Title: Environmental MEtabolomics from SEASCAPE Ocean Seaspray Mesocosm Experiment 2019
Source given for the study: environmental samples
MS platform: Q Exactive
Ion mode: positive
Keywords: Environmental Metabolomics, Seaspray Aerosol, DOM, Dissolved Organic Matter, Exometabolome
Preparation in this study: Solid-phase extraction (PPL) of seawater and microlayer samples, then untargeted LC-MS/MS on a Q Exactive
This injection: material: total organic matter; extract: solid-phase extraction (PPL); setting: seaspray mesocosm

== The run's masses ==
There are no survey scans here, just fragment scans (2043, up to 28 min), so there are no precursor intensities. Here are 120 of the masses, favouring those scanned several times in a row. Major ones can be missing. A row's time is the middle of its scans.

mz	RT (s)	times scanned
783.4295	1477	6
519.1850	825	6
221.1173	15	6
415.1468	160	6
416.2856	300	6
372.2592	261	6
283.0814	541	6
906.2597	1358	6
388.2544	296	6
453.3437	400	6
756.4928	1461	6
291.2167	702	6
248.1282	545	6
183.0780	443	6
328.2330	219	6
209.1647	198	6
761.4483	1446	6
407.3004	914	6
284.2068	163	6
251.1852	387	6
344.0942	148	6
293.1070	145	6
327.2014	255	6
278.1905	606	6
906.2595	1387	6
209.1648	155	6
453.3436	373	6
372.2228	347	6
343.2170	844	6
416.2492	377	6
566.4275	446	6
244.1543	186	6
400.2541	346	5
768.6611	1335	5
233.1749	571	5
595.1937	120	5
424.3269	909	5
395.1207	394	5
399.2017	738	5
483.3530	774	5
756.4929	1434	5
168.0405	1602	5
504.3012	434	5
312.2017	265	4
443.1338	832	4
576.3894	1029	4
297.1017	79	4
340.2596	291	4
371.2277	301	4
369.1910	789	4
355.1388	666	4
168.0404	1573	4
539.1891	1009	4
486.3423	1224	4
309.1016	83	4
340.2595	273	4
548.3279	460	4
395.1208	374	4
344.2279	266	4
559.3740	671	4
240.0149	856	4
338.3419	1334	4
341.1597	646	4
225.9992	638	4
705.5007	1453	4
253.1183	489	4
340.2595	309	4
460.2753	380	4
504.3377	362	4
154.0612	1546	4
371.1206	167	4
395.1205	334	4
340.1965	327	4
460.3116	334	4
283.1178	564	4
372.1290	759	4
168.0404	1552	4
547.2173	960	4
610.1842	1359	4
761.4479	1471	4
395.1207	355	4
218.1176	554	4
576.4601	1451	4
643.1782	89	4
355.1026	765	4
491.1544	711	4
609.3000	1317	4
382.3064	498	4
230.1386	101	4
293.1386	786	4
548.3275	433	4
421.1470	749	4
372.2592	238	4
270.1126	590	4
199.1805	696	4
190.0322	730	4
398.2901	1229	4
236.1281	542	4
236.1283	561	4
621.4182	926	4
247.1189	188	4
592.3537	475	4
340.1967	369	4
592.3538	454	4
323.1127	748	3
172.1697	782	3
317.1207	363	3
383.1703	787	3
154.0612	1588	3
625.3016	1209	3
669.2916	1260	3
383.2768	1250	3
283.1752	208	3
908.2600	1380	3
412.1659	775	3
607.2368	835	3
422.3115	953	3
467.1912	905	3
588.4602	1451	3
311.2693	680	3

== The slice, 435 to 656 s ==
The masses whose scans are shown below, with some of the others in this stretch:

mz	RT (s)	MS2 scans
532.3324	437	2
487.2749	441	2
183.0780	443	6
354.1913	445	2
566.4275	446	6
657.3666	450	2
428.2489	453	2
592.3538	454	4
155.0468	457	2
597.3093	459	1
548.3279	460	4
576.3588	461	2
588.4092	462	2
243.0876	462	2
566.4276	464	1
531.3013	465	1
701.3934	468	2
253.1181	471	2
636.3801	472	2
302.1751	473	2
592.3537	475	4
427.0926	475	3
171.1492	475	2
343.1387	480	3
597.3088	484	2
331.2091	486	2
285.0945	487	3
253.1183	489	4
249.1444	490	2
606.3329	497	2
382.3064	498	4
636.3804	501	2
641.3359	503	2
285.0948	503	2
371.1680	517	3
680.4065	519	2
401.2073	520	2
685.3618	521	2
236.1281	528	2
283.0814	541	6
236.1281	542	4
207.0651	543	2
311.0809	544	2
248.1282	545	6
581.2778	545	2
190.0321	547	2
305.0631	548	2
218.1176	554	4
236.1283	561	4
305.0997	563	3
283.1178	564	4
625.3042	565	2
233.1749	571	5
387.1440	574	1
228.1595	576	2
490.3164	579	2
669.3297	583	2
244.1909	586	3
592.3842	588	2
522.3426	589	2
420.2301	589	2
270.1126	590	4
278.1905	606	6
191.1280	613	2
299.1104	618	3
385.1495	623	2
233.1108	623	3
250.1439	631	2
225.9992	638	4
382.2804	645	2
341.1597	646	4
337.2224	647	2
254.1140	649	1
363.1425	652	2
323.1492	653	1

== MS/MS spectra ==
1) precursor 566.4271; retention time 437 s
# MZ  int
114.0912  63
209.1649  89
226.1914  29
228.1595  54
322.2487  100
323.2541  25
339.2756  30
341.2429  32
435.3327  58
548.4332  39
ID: Best ion formula, uncertain: C30H56N5O5+.
Structure candidates for C30H55N5O5 [M+H]+, most likely first:
  O=C1CCCCCNC(=O)CCCCCNC(=O)CCCCCNC(=O)CCCCCNC(=O)CCCCCN1 (11%)
  N#CCCCCCNC(=O)CCCCCNC(=O)CCCCCNC(=O)CCCCCNC(=O)CCCCCO (in silico) (7%)
  other (82%)
Fragment ions:
  435.3327 C24H43N4O3+ loss of C6H13NO2
  341.2429 C18H33N2O4+
  339.2756 C18H35N4O2+
  322.2487 C18H32N3O2+
  228.1595 C12H22NO3+
  226.1914 C12H24N3O+
  209.1649 C12H21N2O+
  114.0912 C6H12NO+

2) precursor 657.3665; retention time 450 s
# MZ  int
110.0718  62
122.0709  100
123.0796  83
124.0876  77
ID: [M+Na]+ of C28H58O15, probably HO-PEG14-OH, OCCOCCOCCOCCOCCOCCOCCOCCOCCOCCOCCOCCOCCOCCO. Likely class: Organooxygen compounds. Another ion of the same compound would help confirm this.
Fragment ions:
  123.0796 C8H11O+

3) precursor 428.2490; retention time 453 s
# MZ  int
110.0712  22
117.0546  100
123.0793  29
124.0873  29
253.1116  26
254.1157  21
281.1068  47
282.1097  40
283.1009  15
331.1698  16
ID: Best ion formula, uncertain: C18H38NO10+. A better scan would help confirm this.

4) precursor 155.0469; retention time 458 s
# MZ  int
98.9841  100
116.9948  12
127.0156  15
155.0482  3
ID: [M+H]+ of C4H11O4P, probably Diethyl hydrogen phosphate, CCOP(=O)(O)OCC.
Structure candidates for C4H11O4P [M+H]+, most likely first:
  Diethyl hydrogen phosphate, CCOP(=O)(O)OCC (89%)
  other (11%)
Fragment ions:
  155.0482 C4H12O4P+ precursor
  127.0156 C2H8O4P+ loss of C2H4
  98.9841 H4O4P+ loss of C4H8

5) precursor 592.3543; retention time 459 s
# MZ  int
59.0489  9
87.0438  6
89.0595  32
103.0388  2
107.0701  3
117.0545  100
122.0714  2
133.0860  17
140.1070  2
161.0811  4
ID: [M+NH4]+ of C25H50O14, probably COC(=O)COCCOCCOCCOCCOCCOCCOCCOCCOCCOCCOCCO.
Structure candidates for C25H50O14 [M+NH4]+, most likely first:
  COC(=O)COCCOCCOCCOCCOCCOCCOCCOCCOCCOCCOCCO (73%)
  other (27%)
Fragment ions:
  161.0811 C7H13O4+
  133.0860 C6H13O3+ (*CCOCCOCCO)
  117.0545 C5H9O3+
  89.0595 C4H9O2+ (*CCOCCO)
  87.0438 C4H7O2+
  59.0489 C3H7O+

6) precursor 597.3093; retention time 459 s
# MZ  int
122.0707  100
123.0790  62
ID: Tentatively COC(=O)COCCOCCOCCOCCOCCOCCOCCOCCOCCOCCOCCO (C25H50O14, [M+Na]+). Another ion of the same compound would help confirm this.
Fragment ions:
  123.0790 C6H12NaO+

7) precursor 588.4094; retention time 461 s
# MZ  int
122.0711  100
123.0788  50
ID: Tentatively O=C1CCCCCNC(=O)CCCCCNC(=O)CCCCCNC(=O)CCCCCNC(=O)CCCCCN1 (C30H55N5O5, [M+Na]+). Another ion of the same compound would help confirm this.
Fragment ions:
  122.0711 C6H8N3+

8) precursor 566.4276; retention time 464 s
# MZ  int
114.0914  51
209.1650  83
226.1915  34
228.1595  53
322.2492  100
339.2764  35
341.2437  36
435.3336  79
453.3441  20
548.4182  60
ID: Comes out with scan 7, and together they fit one molecule, C30H55N5O5, as [M+Na]+ there and [M+H]+ here. Tentatively O=C1CCCCCNC(=O)CCCCCNC(=O)CCCCCNC(=O)CCCCCNC(=O)CCCCCN1 (C30H55N5O5, [M+H]+).
Structure candidates for C30H55N5O5 [M+H]+, most likely first:
  O=C1CCCCCNC(=O)CCCCCNC(=O)CCCCCNC(=O)CCCCCNC(=O)CCCCCN1 (58%)
  other (42%)
Fragment ions:
  548.4182 C30H54N5O4+ loss of H2O
  453.3441 C24H45N4O4+ loss of C6H11NO
  435.3336 C24H43N4O3+ loss of C6H13NO2
  341.2437 C18H33N2O4+
  322.2492 C18H32N3O2+
  228.1595 C12H22NO3+
  226.1915 C12H24N3O+
  209.1650 C12H21N2O+
  114.0914 C6H12NO+

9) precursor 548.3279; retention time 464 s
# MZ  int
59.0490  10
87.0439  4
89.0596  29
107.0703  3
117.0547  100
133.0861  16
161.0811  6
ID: [M+NH4]+ of C23H46O13, probably COC(=O)COCCOCCOCCOCCOCCOCCOCCOCCOCCOCCO.
Structure candidates for C23H46O13 [M+NH4]+, most likely first:
  COC(=O)COCCOCCOCCOCCOCCOCCOCCOCCOCCOCCO (73%)
  O=C(O)CCOCCOCCOCCOCCOCCOCCOCCOCCOCCOCCO (4%)
  other (23%)
Fragment ions:
  161.0811 C7H13O4+
  133.0861 C6H13O3+ (*CCOCCOCCO)
  117.0547 C5H9O3+
  89.0596 C4H9O2+ (*CCOCCO)
  87.0439 C4H7O2+
  59.0490 C3H7O+

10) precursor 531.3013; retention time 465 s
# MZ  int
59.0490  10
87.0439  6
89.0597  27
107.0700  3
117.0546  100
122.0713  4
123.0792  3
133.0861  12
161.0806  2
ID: Tentatively COC(=O)COCCOCCOCCOCCOCCOCCOCCOCCOCCOCCO (C23H46O13, [M+H]+).
Structure candidates for C23H46O13 [M+H]+, most likely first:
  COC(=O)COCCOCCOCCOCCOCCOCCOCCOCCOCCOCCO (68%)
  O=C(O)CCOCCOCCOCCOCCOCCOCCOCCOCCOCCOCCO (3%)
  other (29%)
Fragment ions:
  133.0861 C6H13O3+
  117.0546 C5H9O3+
  89.0597 C4H9O2+
  87.0439 C4H7O2+
  59.0490 C3H7O+

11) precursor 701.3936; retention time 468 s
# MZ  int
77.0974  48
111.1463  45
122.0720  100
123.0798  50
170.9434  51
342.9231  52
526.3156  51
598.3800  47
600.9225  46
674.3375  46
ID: The ion is C30H62NaO16+. Another ion of the same compound would help confirm this.

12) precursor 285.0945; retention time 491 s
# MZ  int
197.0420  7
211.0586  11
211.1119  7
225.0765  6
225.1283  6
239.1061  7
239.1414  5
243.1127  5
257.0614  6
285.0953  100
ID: Reads as calcium adduct ion (CaC11H21N2O2S+).

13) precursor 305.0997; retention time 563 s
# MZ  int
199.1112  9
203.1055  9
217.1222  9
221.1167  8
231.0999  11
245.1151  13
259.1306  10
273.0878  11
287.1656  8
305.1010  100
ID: Best ion formula, uncertain: C14H18NaO6+. A better scan would help confirm this.
Fragment ions:
  305.1010 C14H18NaO6+ precursor
  231.0999 C12H16NaO3+ loss of C2H2O3
  221.1167 C13H17O3+ loss of CHNaO3

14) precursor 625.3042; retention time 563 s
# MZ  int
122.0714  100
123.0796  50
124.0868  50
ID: The ion is C26H50NaO15+. Another ion of the same compound would help confirm this.
Fragment ions:
  123.0796 C8H11O+

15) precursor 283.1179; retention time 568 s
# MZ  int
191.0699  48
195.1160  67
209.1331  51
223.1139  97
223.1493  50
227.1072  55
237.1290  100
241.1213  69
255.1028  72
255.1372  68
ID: Reads as calcium adduct ion (CaC9H22N3O3Na+).

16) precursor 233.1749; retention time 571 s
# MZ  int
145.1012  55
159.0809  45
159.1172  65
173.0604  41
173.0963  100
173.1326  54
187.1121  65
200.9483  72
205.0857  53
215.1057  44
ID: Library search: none. No confident formula.

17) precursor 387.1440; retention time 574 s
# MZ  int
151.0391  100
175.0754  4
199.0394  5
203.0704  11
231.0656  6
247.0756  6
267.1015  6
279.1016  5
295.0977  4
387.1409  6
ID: The ion is C21H23O7+.
Fragment ions:
  387.1409 C21H23O7+ precursor
  279.1016 C18H15O3+ loss of C3H8O4
  267.1015 C17H15O3+ loss of C4H8O4
  231.0656 C13H11O4+ loss of C8H12O3
  203.0704 C12H11O3+ loss of C9H12O4
  199.0394 C12H7O3+ loss of C9H16O4
  151.0391 C8H7O3+

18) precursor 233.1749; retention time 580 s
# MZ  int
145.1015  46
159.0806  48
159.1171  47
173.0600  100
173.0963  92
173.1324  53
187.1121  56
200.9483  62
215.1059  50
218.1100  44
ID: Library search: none. No confident formula.

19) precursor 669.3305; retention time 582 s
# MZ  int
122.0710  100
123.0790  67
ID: C28H54NaO16+; most likely C28H54O16 as [M+Na]+. No structure assigned. Likely class: Carboxylic acids and derivatives. Another ion of the same compound would help confirm this.
Fragment ions:
  123.0790 C6H12NaO+

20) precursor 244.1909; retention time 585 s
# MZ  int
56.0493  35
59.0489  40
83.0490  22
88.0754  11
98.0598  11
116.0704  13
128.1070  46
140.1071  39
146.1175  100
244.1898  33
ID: Tentatively CC(C)(O)CON1C(C)(C)CC(=O)CC1(C)C (C13H25NO3, [M+H]+).
Structure candidates for C13H25NO3 [M+H]+, most likely first:
  CC(C)(O)CON1C(C)(C)CC(=O)CC1(C)C (63%)
  CC(C)(O)CON1CCC(=O)C(C)(C)C1(C)C (7%)
  other (30%)
Fragment ions:
  244.1898 C13H26NO3+ precursor
  146.1175 C7H16NO2+ loss of C6H10O
  140.1071 C8H14NO+ loss of C5H12O2
  128.1070 C7H14NO+ loss of C6H12O2
  116.0704 C5H10NO2+ loss of C8H16O
  98.0598 C5H8NO+ loss of C8H18O2
  88.0754 C4H10NO+ loss of C9H16O2
  83.0490 C5H7O+ loss of C8H19NO2
  59.0489 C3H7O+ loss of C10H19NO2
  56.0493 C3H6N+ loss of C10H20O3

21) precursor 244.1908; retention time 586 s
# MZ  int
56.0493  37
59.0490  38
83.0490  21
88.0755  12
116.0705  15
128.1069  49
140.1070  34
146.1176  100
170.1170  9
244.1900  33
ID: Tentatively CC(C)(O)CON1C(C)(C)CC(=O)CC1(C)C (C13H25NO3, [M+H]+).
Structure candidates for C13H25NO3 [M+H]+, most likely first:
  CC(C)(O)CON1C(C)(C)CC(=O)CC1(C)C (63%)
  CC(C)(O)CON1CCC(=O)C(C)(C)C1(C)C (7%)
  other (30%)
Fragment ions:
  244.1900 C13H26NO3+ precursor
  170.1170 C9H16NO2+ loss of C4H10O
  146.1176 C7H16NO2+ loss of C6H10O
  140.1070 C8H14NO+ loss of C5H12O2
  128.1069 C7H14NO+ loss of C6H12O2
  116.0705 C5H10NO2+ loss of C8H16O
  88.0755 C4H10NO+ loss of C9H16O2
  83.0490 C5H7O+ loss of C8H19NO2
  59.0490 C3H7O+ loss of C10H19NO2
  56.0493 C3H6N+ loss of C10H20O3

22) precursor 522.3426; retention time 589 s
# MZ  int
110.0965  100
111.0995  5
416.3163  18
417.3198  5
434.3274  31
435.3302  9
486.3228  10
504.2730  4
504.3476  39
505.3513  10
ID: C29H48NO7+; most likely C29H47NO7 as [M+H]+. No structure assigned. A better scan would help confirm this.
Fragment ions:
  486.3228 C29H44NO5+ loss of 2 H2O
  434.3274 C26H44NO4+ loss of C3H4O3
  416.3163 C26H42NO3+ loss of C3H6O4
  110.0965 C7H12N+

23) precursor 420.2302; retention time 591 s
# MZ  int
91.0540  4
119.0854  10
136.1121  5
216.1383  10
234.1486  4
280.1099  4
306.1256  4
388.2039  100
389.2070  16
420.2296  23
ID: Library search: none. Tentative formulas, best first: C23H35NO4P+, score 0.37; C24H35ClNO3+, score 0.11. Precursor loses CH4O to 388.2039. Small ions: 136.1121 C9H14N+, 119.0854 C9H11+.

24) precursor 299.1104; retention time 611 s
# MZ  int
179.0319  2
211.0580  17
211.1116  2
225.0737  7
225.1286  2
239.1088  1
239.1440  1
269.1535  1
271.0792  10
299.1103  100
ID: [M+Na]+ of C12H20O7, probably Triethyl citrate, CCOC(=O)CC(O)(CC(=O)OCC)C(=O)OCC.
Structure candidates for C12H20O7 [M+Na]+, most likely first:
  Triethyl citrate, CCOC(=O)CC(O)(CC(=O)OCC)C(=O)OCC (90%)
  other (10%)
Fragment ions:
  299.1103 C12H20NaO7+ precursor
  271.0792 C10H16NaO7+ loss of C2H4
  225.0737 C9H14NaO5+ loss of C3H6O2
  211.0580 C8H12NaO5+ loss of C4H8O2
  179.0319 C7H8NaO4+ loss of C5H12O3

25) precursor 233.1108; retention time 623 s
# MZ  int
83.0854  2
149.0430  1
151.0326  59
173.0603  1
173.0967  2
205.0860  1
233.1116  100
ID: C13H17N2S+; most likely C13H16N2S as [M+H]+. No structure assigned. A better scan would help confirm this.
Structure candidates for C13H16N2S [M+H]+, most likely first:
  N-Cyclohexyl-1,3-benzothiazol-2-amine, c1ccc2sc(NC3CCCCC3)nc2c1 (29%)
  other (71%)
Fragment ions:
  233.1116 C13H17N2S+ precursor
  151.0326 C7H7N2S+ loss of C6H10

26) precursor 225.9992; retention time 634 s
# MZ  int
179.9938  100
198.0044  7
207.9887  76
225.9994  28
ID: [M+H]+ of C9H7NO2S2, probably 2-(1,3-benzothiazol-2-ylsulfanyl)acetic acid, O=C(O)CSc1nc2ccccc2s1.
Structure candidates for C9H7NO2S2 [M+H]+, most likely first:
  2-(1,3-benzothiazol-2-ylsulfanyl)acetic acid, O=C(O)CSc1nc2ccccc2s1 (79%)
  other (21%)
Fragment ions:
  225.9994 C9H8NO2S2+ precursor
  207.9887 C9H6NOS2+ loss of H2O
  198.0044 C8H8NOS2+ loss of CO
  179.9938 C8H6NS2+ loss of CH2O2

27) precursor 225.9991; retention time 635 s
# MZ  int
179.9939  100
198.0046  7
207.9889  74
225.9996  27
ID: [M+H]+ of C9H7NO2S2, probably 2-(1,3-benzothiazol-2-ylsulfanyl)acetic acid, O=C(O)CSc1nc2ccccc2s1.
Structure candidates for C9H7NO2S2 [M+H]+, most likely first:
  2-(1,3-benzothiazol-2-ylsulfanyl)acetic acid, O=C(O)CSc1nc2ccccc2s1 (79%)
  other (21%)
Fragment ions:
  225.9996 C9H8NO2S2+ precursor
  207.9889 C9H6NOS2+ loss of H2O
  198.0046 C8H8NOS2+ loss of CO
  179.9939 C8H6NS2+ loss of CH2O2

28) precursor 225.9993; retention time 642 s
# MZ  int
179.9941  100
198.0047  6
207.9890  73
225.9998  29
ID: [M+H]+ of C9H7NO2S2, probably 2-(1,3-benzothiazol-2-ylsulfanyl)acetic acid, O=C(O)CSc1nc2ccccc2s1. Likely class: Benzothiazoles.
Structure candidates for C9H7NO2S2 [M+H]+, most likely first:
  2-(1,3-benzothiazol-2-ylsulfanyl)acetic acid, O=C(O)CSc1nc2ccccc2s1 (79%)
  other (21%)
Fragment ions:
  225.9998 C9H8NO2S2+ precursor
  207.9890 C9H6NOS2+ loss of H2O
  198.0047 C8H8NOS2+ loss of CO
  179.9941 C8H6NS2+ loss of CH2O2

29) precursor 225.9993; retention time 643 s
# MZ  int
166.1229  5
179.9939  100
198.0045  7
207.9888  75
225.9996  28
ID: [M+H]+ of C9H7NO2S2, probably 2-(1,3-benzothiazol-2-ylsulfanyl)acetic acid, O=C(O)CSc1nc2ccccc2s1.
Structure candidates for C9H7NO2S2 [M+H]+, most likely first:
  2-(1,3-benzothiazol-2-ylsulfanyl)acetic acid, O=C(O)CSc1nc2ccccc2s1 (79%)
  other (21%)
Fragment ions:
  225.9996 C9H8NO2S2+ precursor
  207.9888 C9H6NOS2+ loss of H2O
  198.0045 C8H8NOS2+ loss of CO
  179.9939 C8H6NS2+ loss of CH2O2

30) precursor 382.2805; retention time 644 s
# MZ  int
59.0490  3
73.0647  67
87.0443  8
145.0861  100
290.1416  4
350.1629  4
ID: C18H40NO7+; most likely C18H36O7 as [M+NH4]+. No structure assigned.
Fragment ions:
  145.0861 C7H13O3+
  87.0443 C4H7O2+
  73.0647 C4H9O+

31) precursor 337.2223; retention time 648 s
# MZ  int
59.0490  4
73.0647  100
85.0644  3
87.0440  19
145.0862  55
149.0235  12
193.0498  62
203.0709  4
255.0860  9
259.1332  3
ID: The ion is C16H33O7+. A better scan would help confirm this.
Fragment ions:
  145.0862 C7H13O3+ loss of C9H20O4
  87.0440 C4H7O2+
  73.0647 C4H9O+

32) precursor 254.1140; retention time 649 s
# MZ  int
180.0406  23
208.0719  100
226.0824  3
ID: C11H16N3O4+; most likely C11H15N3O4 as [M+H]+. No structure assigned.
Structure candidates for C11H15N3O4 [M+H]+, most likely first:
  diethyl 2-[(1H-pyrazol-5-ylamino)methylidene]propanedioate, CCOC(=O)C(=CNc1ccn[nH]1)C(=O)OCC (6%)
  diethyl 2,6-diaminopyridine-3,5-dicarboxylate, CCOC(=O)c1cc(C(=O)OCC)c(N)nc1N (5%)
  other (89%)
Fragment ions:
  208.0719 C9H10N3O3+ loss of C2H6O
  180.0406 C7H6N3O3+ loss of C4H10O

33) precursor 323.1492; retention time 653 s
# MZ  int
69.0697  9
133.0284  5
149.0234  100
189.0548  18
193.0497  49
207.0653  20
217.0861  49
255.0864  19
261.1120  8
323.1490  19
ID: C17H23O6+; most likely C17H22O6 as [M+H]+. No structure assigned.
Fragment ions:
  323.1490 C17H23O6+ precursor
  261.1120 C15H17O4+ loss of C2H6O2
  255.0864 C12H15O6+ loss of C5H8
  217.0861 C13H13O3+ loss of C4H10O3
  207.0653 C11H11O4+ loss of C6H12O2
  193.0497 C10H9O4+ loss of C7H14O2
  189.0548 C11H9O3+ loss of C6H14O3
  149.0234 C8H5O3+ loss of C9H18O3
  133.0284 C8H5O2+ loss of C9H18O4
  69.0697 C5H9+

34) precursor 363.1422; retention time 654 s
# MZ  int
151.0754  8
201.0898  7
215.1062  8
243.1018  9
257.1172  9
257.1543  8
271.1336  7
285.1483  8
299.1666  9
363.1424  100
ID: Best ion formula, uncertain: C17H24NaO7+. Another ion of the same compound would help confirm this.
Fragment ions:
  363.1424 C17H24NaO7+ precursor
  271.1336 C17H19O3+
  257.1172 C16H17O3+
  243.1018 C15H15O3+
  215.1062 C14H15O2+
  151.0754 C9H11O2+

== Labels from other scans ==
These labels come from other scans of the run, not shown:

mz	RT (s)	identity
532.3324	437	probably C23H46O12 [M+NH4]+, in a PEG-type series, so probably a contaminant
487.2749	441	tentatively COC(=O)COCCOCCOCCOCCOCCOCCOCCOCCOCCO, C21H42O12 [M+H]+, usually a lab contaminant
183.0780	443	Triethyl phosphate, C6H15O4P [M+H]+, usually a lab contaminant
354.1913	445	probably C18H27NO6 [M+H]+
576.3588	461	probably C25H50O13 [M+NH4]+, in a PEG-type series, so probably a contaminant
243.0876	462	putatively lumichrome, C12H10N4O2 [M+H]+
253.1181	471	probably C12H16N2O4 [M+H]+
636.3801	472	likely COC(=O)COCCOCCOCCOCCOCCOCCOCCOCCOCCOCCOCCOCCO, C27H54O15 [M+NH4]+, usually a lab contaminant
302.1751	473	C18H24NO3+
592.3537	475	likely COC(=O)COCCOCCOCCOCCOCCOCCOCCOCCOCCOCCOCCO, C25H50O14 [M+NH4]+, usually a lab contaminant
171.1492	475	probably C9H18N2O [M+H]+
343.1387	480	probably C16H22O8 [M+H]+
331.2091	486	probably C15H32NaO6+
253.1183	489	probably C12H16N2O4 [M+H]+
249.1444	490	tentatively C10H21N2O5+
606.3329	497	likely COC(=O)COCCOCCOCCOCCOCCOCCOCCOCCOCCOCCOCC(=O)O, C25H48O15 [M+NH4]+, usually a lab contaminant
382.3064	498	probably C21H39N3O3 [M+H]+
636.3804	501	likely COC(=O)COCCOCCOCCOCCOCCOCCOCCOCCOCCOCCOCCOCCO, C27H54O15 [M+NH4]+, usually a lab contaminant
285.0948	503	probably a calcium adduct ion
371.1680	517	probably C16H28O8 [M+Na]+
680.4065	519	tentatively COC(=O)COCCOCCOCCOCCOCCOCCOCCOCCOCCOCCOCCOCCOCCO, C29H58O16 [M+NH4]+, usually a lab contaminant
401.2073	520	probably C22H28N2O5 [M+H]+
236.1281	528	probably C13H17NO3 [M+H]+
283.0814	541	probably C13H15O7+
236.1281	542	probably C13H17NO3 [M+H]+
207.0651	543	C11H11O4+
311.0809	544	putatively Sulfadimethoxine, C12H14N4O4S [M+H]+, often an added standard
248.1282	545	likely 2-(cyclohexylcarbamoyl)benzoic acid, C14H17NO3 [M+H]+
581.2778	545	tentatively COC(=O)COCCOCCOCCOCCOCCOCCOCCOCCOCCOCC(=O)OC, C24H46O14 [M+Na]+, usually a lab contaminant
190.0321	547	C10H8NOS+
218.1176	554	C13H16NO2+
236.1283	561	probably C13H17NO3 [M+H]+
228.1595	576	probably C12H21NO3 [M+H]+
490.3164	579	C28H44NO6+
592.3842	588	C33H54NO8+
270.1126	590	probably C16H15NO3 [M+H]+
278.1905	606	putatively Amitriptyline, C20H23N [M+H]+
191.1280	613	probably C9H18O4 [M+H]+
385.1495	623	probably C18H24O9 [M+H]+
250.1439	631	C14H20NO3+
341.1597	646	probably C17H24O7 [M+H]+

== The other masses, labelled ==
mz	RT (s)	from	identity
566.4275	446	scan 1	tentatively C30H56N5O5+
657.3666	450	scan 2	likely HO-PEG14-OH, C28H58O15 [M+Na]+, usually a lab contaminant
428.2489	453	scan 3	tentatively C18H38NO10+
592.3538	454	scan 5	likely COC(=O)COCCOCCOCCOCCOCCOCCOCCOCCOCCOCCOCCO, C25H50O14 [M+NH4]+, usually a lab contaminant
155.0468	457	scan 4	likely Diethyl hydrogen phosphate, C4H11O4P [M+H]+, usually a lab contaminant
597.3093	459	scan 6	tentatively COC(=O)COCCOCCOCCOCCOCCOCCOCCOCCOCCOCCOCCO, C25H50O14 [M+Na]+, usually a lab contaminant
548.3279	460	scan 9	likely COC(=O)COCCOCCOCCOCCOCCOCCOCCOCCOCCOCCO, C23H46O13 [M+NH4]+, usually a lab contaminant
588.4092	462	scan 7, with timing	probably [M+Na]+ of the molecule that gives 566.4276 (C30H55N5O5), usually a lab contaminant
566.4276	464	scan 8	tentatively O=C1CCCCCNC(=O)CCCCCNC(=O)CCCCCNC(=O)CCCCCNC(=O)CCCCCN1, C30H55N5O5 [M+H]+, usually a lab contaminant
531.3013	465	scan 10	tentatively COC(=O)COCCOCCOCCOCCOCCOCCOCCOCCOCCOCCO, C23H46O13 [M+H]+, usually a lab contaminant
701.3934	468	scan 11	probably C30H62NaO16+, in a PEG-type series, so probably a contaminant
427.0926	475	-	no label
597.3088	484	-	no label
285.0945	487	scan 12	probably a calcium adduct ion
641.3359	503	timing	probably [M+Na]+ of the molecule that gives 636.3804 (C27H54O15), usually a lab contaminant
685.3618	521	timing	probably [M+Na]+ of the molecule that gives 680.4065 (C29H58O16), usually a lab contaminant
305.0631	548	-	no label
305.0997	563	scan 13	tentatively C14H18NaO6+
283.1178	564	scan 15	probably a calcium adduct ion
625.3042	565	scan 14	probably C26H50NaO15+
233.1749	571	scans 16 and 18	no label
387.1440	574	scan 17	C21H23O7+
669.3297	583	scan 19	probably C28H54O16 [M+Na]+
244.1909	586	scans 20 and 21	tentatively CC(C)(O)CON1C(C)(C)CC(=O)CC1(C)C, C13H25NO3 [M+H]+, usually a lab contaminant
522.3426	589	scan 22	probably C29H47NO7 [M+H]+
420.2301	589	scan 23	no label
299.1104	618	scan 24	likely Triethyl citrate, C12H20O7 [M+Na]+, usually a lab contaminant
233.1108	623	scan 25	probably C13H16N2S [M+H]+
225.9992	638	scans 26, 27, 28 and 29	likely 2-(1,3-benzothiazol-2-ylsulfanyl)acetic acid, C9H7NO2S2 [M+H]+, usually a lab contaminant
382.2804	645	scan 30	probably C18H36O7 [M+NH4]+
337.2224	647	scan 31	probably C16H33O7+
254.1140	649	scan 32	probably C11H15N3O4 [M+H]+
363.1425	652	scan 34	tentatively C17H24NaO7+
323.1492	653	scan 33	probably C17H22O6 [M+H]+

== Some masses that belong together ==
- At 464 s, 2 masses probably come from one molecule, tentatively O=C1CCCCCNC(=O)CCCCCNC(=O)CCCCCNC(=O)CCCCCNC(=O)CCCCCN1 (C30H55N5O5), usually a lab contaminant: 566.4276 [M+H]+ and 588.4092 [M+Na]+.
- At 501 s, 2 masses probably come from one molecule, likely COC(=O)COCCOCCOCCOCCOCCOCCOCCOCCOCCOCCOCCOCCO (C27H54O15), usually a lab contaminant: 636.3804 [M+NH4]+ and 641.3359 [M+Na]+.
- At 519 s, 2 masses probably come from one molecule, tentatively COC(=O)COCCOCCOCCOCCOCCOCCOCCOCCOCCOCCOCCOCCOCCO (C29H58O16), usually a lab contaminant: 680.4065 [M+NH4]+ and 685.3618 [M+Na]+.